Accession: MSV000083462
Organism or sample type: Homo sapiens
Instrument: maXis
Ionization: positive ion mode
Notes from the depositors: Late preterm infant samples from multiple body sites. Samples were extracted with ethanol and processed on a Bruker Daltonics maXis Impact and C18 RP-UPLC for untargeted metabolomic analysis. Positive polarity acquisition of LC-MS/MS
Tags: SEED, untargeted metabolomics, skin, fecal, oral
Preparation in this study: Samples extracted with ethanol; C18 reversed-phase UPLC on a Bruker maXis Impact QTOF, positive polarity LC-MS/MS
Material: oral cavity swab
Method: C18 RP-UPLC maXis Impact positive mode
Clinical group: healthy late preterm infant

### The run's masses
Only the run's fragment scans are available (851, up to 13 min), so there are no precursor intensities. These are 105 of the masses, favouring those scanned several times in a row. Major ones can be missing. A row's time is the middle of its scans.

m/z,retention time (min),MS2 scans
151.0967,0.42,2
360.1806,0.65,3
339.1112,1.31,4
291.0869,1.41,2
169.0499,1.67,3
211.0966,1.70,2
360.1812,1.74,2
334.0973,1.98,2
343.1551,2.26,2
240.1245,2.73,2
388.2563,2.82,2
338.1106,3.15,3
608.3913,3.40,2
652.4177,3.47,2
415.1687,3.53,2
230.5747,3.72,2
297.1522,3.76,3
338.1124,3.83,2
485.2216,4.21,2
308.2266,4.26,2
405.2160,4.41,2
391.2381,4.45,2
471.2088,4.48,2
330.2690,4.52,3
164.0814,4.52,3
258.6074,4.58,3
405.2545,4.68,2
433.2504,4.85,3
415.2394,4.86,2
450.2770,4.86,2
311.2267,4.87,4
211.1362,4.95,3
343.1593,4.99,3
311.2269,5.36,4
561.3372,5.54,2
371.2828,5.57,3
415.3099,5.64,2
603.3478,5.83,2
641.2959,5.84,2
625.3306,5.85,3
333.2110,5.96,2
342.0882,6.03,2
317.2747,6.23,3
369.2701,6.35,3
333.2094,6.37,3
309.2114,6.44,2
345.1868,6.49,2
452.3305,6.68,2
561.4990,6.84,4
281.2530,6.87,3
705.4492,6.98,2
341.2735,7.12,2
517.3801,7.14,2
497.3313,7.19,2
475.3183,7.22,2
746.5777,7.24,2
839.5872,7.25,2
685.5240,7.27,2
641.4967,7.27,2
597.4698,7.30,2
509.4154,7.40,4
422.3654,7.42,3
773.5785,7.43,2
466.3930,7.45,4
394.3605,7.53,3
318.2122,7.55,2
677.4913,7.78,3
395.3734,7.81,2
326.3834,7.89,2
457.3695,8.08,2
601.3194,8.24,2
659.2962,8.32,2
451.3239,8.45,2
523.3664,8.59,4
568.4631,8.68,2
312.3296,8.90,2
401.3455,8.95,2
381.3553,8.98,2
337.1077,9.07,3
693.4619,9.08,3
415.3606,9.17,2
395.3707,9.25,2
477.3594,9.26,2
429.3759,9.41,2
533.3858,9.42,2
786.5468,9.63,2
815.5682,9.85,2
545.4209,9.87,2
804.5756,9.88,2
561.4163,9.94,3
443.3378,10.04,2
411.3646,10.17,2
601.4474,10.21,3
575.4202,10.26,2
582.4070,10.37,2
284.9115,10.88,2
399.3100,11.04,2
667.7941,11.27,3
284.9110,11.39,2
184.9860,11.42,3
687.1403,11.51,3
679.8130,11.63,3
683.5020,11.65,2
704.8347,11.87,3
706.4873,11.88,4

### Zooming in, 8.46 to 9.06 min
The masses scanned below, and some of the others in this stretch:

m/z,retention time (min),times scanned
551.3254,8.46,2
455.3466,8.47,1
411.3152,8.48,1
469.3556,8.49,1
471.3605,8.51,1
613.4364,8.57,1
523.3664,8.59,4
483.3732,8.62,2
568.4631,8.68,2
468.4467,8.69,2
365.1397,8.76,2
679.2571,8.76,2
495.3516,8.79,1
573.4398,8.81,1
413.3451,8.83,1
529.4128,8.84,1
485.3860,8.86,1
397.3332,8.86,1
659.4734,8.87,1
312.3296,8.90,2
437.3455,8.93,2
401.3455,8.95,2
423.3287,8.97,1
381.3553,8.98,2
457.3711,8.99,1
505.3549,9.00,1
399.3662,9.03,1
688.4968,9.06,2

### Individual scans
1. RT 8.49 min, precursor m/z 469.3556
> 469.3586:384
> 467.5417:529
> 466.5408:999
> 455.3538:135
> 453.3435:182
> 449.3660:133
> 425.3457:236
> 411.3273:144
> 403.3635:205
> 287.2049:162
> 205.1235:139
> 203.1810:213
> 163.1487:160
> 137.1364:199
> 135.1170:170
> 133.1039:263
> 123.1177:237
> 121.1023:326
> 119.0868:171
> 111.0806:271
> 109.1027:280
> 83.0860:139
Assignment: By mass alone: 121.1023 C9H13+, 109.1027 C8H13+, 83.0860 C6H11+. Formula: undetermined. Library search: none.

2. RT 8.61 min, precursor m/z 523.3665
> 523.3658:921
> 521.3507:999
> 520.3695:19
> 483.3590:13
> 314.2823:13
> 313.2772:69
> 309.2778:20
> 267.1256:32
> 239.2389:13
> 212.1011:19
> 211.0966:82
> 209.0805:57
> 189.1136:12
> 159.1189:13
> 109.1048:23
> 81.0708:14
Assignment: Ion formula probably C28H52NaO7+.

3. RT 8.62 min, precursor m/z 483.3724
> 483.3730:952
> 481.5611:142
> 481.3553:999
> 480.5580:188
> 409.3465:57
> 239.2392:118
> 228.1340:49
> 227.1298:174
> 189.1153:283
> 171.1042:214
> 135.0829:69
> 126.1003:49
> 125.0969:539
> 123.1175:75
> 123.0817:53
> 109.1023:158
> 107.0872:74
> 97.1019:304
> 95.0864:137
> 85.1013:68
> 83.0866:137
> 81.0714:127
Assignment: By mass alone: 109.1023 C8H13+, 107.0872 C8H11+, 97.1019 C7H13+, 85.1013 C6H13+, 83.0866 C6H11+, 81.0714 C6H9+. Tentative formulas, best first: C28H51O6+, score 0.47. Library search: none.

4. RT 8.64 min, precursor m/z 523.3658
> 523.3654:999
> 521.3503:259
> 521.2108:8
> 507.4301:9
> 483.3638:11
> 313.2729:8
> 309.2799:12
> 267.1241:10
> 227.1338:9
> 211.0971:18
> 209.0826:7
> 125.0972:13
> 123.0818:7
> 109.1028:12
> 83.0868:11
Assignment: Ion formula probably C28H52NaO7+.

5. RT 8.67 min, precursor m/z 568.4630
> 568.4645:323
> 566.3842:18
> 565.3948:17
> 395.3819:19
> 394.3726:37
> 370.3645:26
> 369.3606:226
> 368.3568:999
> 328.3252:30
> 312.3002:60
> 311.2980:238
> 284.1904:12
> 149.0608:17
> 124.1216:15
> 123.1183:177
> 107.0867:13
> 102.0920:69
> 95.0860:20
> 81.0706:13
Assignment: Likely formula C33H61NO6 ([M+H]+, ion C33H62NO6+).
Structure candidates for C33H61NO6 [M+H]+, most likely first:
  CCCCCCCCCCCCCCCCCC(=O)OCCN1C(C)(C)CC(OC(=O)CCC(=O)O)CC1(C)C (in silico) 0.22
  not listed 0.78
Peak assignments:
  102.0920: C5H12NO+
  123.1183: C9H15+
  311.2980: C20H39O2+
  368.3568: C23H46NO2+
  568.4645: C33H62NO6+ (precursor)

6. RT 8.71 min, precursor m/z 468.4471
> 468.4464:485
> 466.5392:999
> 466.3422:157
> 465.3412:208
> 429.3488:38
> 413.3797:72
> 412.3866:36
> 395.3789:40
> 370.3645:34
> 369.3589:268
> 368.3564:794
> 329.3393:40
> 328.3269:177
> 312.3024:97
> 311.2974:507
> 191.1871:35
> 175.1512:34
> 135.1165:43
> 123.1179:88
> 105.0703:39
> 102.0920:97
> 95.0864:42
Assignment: The ion is C29H58NO3+. A better scan would help confirm this.
Peak assignments:
  95.0864: C7H11+
  102.0920: C5H12NO+
  123.1179: C9H15+
  135.1165: C10H15+
  311.2974: C20H39O2+
  329.3393: C21H45O2+
  368.3564: C23H46NO2+
  468.4464: C29H58NO3+ (precursor)

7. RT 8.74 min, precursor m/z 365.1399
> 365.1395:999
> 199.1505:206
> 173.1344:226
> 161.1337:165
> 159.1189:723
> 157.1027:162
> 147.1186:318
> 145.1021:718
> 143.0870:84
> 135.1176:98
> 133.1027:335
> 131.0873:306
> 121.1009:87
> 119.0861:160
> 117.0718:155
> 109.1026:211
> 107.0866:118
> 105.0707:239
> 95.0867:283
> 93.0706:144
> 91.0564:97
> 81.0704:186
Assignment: Ion formula probably C22H21O5+.
Peak assignments:
  81.0704: C6H9+
  91.0564: C7H7+
  93.0706: C7H9+
  95.0867: C7H11+
  105.0707: C8H9+
  107.0866: C8H11+
  109.1026: C8H13+
  117.0718: C9H9+
  119.0861: C9H11+
  121.1009: C9H13+
  131.0873: C10H11+
  133.1027: C10H13+
  135.1176: C10H15+
  143.0870: C11H11+
  145.1021: C11H13+
  147.1186: C11H15+
  157.1027: C12H13+
  159.1189: C12H15+
  365.1395: C22H21O5+ (precursor)

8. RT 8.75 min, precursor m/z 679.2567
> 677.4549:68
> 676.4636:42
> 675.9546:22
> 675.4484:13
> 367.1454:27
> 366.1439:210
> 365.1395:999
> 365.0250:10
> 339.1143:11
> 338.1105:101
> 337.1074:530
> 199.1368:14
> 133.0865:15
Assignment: Tentative formulas, best first: C40H39O10+, score 0.25. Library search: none.

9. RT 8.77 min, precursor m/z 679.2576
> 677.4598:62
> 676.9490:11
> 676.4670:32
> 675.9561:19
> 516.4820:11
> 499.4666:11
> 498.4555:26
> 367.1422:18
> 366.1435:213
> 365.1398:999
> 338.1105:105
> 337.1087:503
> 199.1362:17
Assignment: Tentative formulas, best first: C40H39O10+, score 0.15. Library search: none.

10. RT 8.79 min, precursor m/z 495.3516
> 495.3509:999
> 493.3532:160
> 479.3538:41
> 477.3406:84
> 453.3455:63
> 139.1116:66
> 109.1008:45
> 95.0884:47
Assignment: Ion formula probably C30H48NaO4+. A better scan would help confirm this.

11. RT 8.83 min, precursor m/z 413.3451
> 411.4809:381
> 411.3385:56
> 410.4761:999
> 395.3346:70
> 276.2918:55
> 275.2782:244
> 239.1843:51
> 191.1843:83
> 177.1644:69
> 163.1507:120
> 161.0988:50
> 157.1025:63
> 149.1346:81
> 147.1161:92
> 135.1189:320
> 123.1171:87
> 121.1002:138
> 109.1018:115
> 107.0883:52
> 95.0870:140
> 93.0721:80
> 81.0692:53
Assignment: Ion formula probably C28H45O2+. The call may need more than this one scan. Some main peaks are unassigned, so the spectrum may be mixed.

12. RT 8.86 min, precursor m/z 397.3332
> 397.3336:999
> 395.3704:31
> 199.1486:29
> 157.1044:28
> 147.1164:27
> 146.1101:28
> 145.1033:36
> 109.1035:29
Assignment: Ion formula probably C24H45O4+. A better scan would help confirm this.
Peak assignments:
  109.1035: C8H13+
  145.1033: C11H13+
  147.1164: C11H15+
  199.1486: C15H19+
  397.3336: C24H45O4+ (precursor)

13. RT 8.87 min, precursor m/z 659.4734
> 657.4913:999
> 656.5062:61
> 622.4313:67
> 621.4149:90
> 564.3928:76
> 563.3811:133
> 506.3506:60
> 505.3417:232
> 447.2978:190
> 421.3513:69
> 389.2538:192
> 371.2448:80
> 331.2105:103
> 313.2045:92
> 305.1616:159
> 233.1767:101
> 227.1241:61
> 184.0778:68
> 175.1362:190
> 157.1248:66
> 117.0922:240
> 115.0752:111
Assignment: Ion formula probably C34H68NaO10+. This ion alone may not settle the call.
Peak assignments:
  115.0752: C6H11O2+
  117.0922: C6H13O2+
  157.1248: C9H17O2+
  227.1241: C10H20NaO4+
  233.1767: C12H25O4+
  313.2045: C17H29O5+
  371.2448: C18H36NaO6+
  421.3513: C23H49O6+

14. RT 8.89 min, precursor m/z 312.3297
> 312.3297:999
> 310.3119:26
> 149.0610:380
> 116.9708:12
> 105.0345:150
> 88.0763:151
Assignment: The ion is C20H42NO+. A better scan would help confirm this.

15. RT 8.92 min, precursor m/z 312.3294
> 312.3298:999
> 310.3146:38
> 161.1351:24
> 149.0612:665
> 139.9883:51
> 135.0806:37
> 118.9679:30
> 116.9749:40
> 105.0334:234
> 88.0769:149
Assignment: The ion is C20H42NO+. A better scan would help confirm this.

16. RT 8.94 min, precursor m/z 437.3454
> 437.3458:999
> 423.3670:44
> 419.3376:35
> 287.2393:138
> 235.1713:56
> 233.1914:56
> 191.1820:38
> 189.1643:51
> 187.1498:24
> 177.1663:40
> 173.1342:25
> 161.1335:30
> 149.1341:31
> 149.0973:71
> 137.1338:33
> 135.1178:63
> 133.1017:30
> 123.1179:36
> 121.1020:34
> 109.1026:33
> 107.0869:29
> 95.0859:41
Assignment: Likely formula C30H44O2 ([M+H]+, ion C30H45O2+). A better scan would help confirm this.
Structure candidates for C30H44O2 [M+H]+, most likely first:
  CC1CCC2(C)CCC3(C)C(=CC(=O)C4C5(C)C=CC(=O)C(C)(C)C5CCC43C)C2C1C (in silico) 0.10
  CC1(C)CCC2(C)CCC3(C)C(=CC(=O)C4C5(C)C=CC(=O)C(C)(C)C5CCC43C)C2C1 (in silico) 0.09
  not listed 0.81
Peak assignments:
  95.0859: C7H11+
  107.0869: C8H11+
  109.1026: C8H13+
  121.1020: C9H13+
  123.1179: C9H15+
  133.1017: C10H13+
  135.1178: C10H15+
  137.1338: C10H17+
  149.0973: C10H13O+
  149.1341: C11H17+
  161.1335: C12H17+
  173.1342: C13H17+
  177.1663: C13H21+
  187.1498: C14H19+
  189.1643: C14H21+
  191.1820: C14H23+
  233.1914: C16H25O+
  235.1713: C15H23O2+
  287.2393: C20H31O+
  419.3376: C30H43O+ (H2O lost)
  437.3458: C30H45O2+ (precursor)

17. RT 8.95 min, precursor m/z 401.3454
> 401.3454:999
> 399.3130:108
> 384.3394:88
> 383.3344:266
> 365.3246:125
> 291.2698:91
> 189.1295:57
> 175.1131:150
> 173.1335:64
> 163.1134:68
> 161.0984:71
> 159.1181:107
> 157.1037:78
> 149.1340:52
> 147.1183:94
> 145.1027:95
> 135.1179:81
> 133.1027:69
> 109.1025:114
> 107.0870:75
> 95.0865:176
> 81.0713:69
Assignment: Likely formula C27H44O2 ([M+H]+, ion C27H45O2+). Class: Steroids and steroid derivatives.
Peak assignments:
  81.0713: C6H9+
  95.0865: C7H11+
  107.0870: C8H11+
  109.1025: C8H13+
  133.1027: C10H13+
  135.1179: C10H15+
  145.1027: C11H13+
  147.1183: C11H15+
  149.1340: C11H17+
  157.1037: C12H13+
  159.1181: C12H15+
  161.0984: C11H13O+
  163.1134: C11H15O+
  173.1335: C13H17+
  175.1131: C12H15O+
  189.1295: C13H17O+
  291.2698: C20H35O+
  365.3246: C27H41+ (2 H2O lost)
  383.3344: C27H43O+ (H2O lost)
  401.3454: C27H45O2+ (precursor)

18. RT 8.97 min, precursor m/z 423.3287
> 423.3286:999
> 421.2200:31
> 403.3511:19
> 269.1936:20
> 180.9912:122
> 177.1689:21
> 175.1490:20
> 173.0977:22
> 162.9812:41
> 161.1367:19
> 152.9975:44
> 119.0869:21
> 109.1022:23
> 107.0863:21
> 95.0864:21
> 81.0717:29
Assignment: Elutes with scan 17, and the two masses fit one molecule, C27H44O2, as [M+H]+ there and [M+Na]+ here. That would make the ion C27H44NaO2+.

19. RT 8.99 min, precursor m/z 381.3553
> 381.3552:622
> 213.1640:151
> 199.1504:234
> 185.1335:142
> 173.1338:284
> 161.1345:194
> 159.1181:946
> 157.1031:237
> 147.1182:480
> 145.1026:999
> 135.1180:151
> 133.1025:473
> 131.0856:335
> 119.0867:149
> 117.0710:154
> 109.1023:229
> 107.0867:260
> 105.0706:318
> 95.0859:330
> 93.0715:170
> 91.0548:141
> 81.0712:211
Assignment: Likely formula C28H48O2 ([M+H-2H2O]+, ion C28H45+).
Peak assignments:
  81.0712: C6H9+
  91.0548: C7H7+
  93.0715: C7H9+
  95.0859: C7H11+
  105.0706: C8H9+
  107.0867: C8H11+
  109.1023: C8H13+
  117.0710: C9H9+
  119.0867: C9H11+
  131.0856: C10H11+
  133.1025: C10H13+
  135.1180: C10H15+
  145.1026: C11H13+
  147.1182: C11H15+
  157.1031: C12H13+
  159.1181: C12H15+
  161.1345: C12H17+
  173.1338: C13H17+
  185.1335: C14H17+
  199.1504: C15H19+
  213.1640: C16H21+
  381.3552: C28H45+ (precursor)

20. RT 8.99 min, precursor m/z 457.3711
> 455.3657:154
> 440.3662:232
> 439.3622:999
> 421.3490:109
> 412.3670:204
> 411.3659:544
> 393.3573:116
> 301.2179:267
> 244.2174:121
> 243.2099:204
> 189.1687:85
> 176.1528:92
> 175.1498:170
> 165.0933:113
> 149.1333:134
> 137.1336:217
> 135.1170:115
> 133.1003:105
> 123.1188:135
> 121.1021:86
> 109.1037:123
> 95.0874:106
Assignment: Likely formula C30H48O3 ([M+H]+, ion C30H49O3+).
Peak assignments:
  95.0874: C7H11+
  121.1021: C9H13+
  123.1188: C9H15+
  133.1003: C10H13+
  135.1170: C10H15+
  137.1336: C10H17+
  149.1333: C11H17+
  165.0933: C10H13O2+
  175.1498: C13H19+
  243.2099: C18H27+
  301.2179: C20H29O2+
  393.3573: C29H45+ (CH2O2 + H2O lost)
  411.3659: C29H47O+ (CH2O2 lost)
  421.3490: C30H45O+ (2 H2O lost)
  439.3622: C30H47O2+ (H2O lost)

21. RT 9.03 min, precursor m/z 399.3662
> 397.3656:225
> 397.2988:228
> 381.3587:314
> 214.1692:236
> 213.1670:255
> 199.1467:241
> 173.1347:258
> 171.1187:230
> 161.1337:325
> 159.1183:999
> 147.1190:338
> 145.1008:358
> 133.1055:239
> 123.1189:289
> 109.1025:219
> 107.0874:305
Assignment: Elutes with scan 19, and together they fit one molecule, C28H48O2, as [M+H-2H2O]+ there and [M+H-H2O]+ here. So this ion is probably C28H47O+.
Structure candidates for C28H46O [M+H]+, most likely first:
  campesta-7,22E-dien-3beta-ol, CC(C)C(C)C=CC(C)C1CCC2C3=CCC4CC(O)CCC4(C)C3CCC21C 0.22
  19-methyl-9,10-seco-5,7,10(19)-cholestatrien-3-ol, CC=C1CCC(O)CC1=CC=C1CCCC2(C)C1CCC2C(C)CCCC(C)C 0.09
  ergosta-5,7-dien-3betabeta-ol, CC(C)C(C)CCC(C)C1CCC2C3=CC=C4CC(O)CCC4(C)C3CCC21C 0.09
  Brassicasterol, CC(C)C(C)C=CC(C)C1CCC2C3CC=C4CC(O)CCC4(C)C3CCC12C 0.04
  not listed 0.56
Peak assignments:
  107.0874: C8H11+
  109.1025: C8H13+
  123.1189: C9H15+
  145.1008: C11H13+
  147.1190: C11H15+
  159.1183: C12H15+
  161.1337: C12H17+
  171.1187: C13H15+
  173.1347: C13H17+
  199.1467: C15H19+
  213.1670: C16H21+

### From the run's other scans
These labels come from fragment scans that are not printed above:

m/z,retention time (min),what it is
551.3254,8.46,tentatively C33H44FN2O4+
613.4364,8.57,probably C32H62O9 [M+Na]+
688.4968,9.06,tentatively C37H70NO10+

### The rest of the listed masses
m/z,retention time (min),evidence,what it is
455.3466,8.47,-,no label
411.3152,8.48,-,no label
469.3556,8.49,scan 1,no label
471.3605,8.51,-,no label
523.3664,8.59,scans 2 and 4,tentatively C28H52NaO7+
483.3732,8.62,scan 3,no label
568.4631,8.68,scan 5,probably C33H61NO6 [M+H]+
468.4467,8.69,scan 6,probably C29H58NO3+
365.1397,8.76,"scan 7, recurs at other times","tentatively C22H21O5+ (perhaps background, or a peak's tail)"
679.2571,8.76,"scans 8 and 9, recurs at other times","no label (perhaps background, or a peak's tail)"
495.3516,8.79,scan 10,tentatively C30H48NaO4+
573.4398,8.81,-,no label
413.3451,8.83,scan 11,tentatively C28H45O2+ (the spectrum may be mixed)
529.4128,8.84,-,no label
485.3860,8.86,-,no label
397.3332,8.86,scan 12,tentatively C24H45O4+
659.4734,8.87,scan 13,tentatively C34H68NaO10+
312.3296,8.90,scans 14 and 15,probably C20H42NO+
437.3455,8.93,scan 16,probably C30H44O2 [M+H]+
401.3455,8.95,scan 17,probably C27H44O2 [M+H]+
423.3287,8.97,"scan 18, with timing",probably [M+Na]+ of the molecule that gives 401.3455 (C27H44O2)
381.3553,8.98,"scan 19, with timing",probably [M+H-H2O]+ of the molecule that gives 399.3662 (C28H46O)
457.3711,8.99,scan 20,probably C30H48O3 [M+H]+
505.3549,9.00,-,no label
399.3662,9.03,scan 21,probably C28H46O [M+H]+

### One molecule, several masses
- At 8.95 min, 2 masses probably come from one molecule, C27H44O2: 401.3455 [M+H]+ and 423.3287 [M+Na]+.
- At 9.03 min, 2 masses probably come from one molecule, C28H46O: 399.3662 [M+H]+ and 381.3553 [M+H-H2O]+.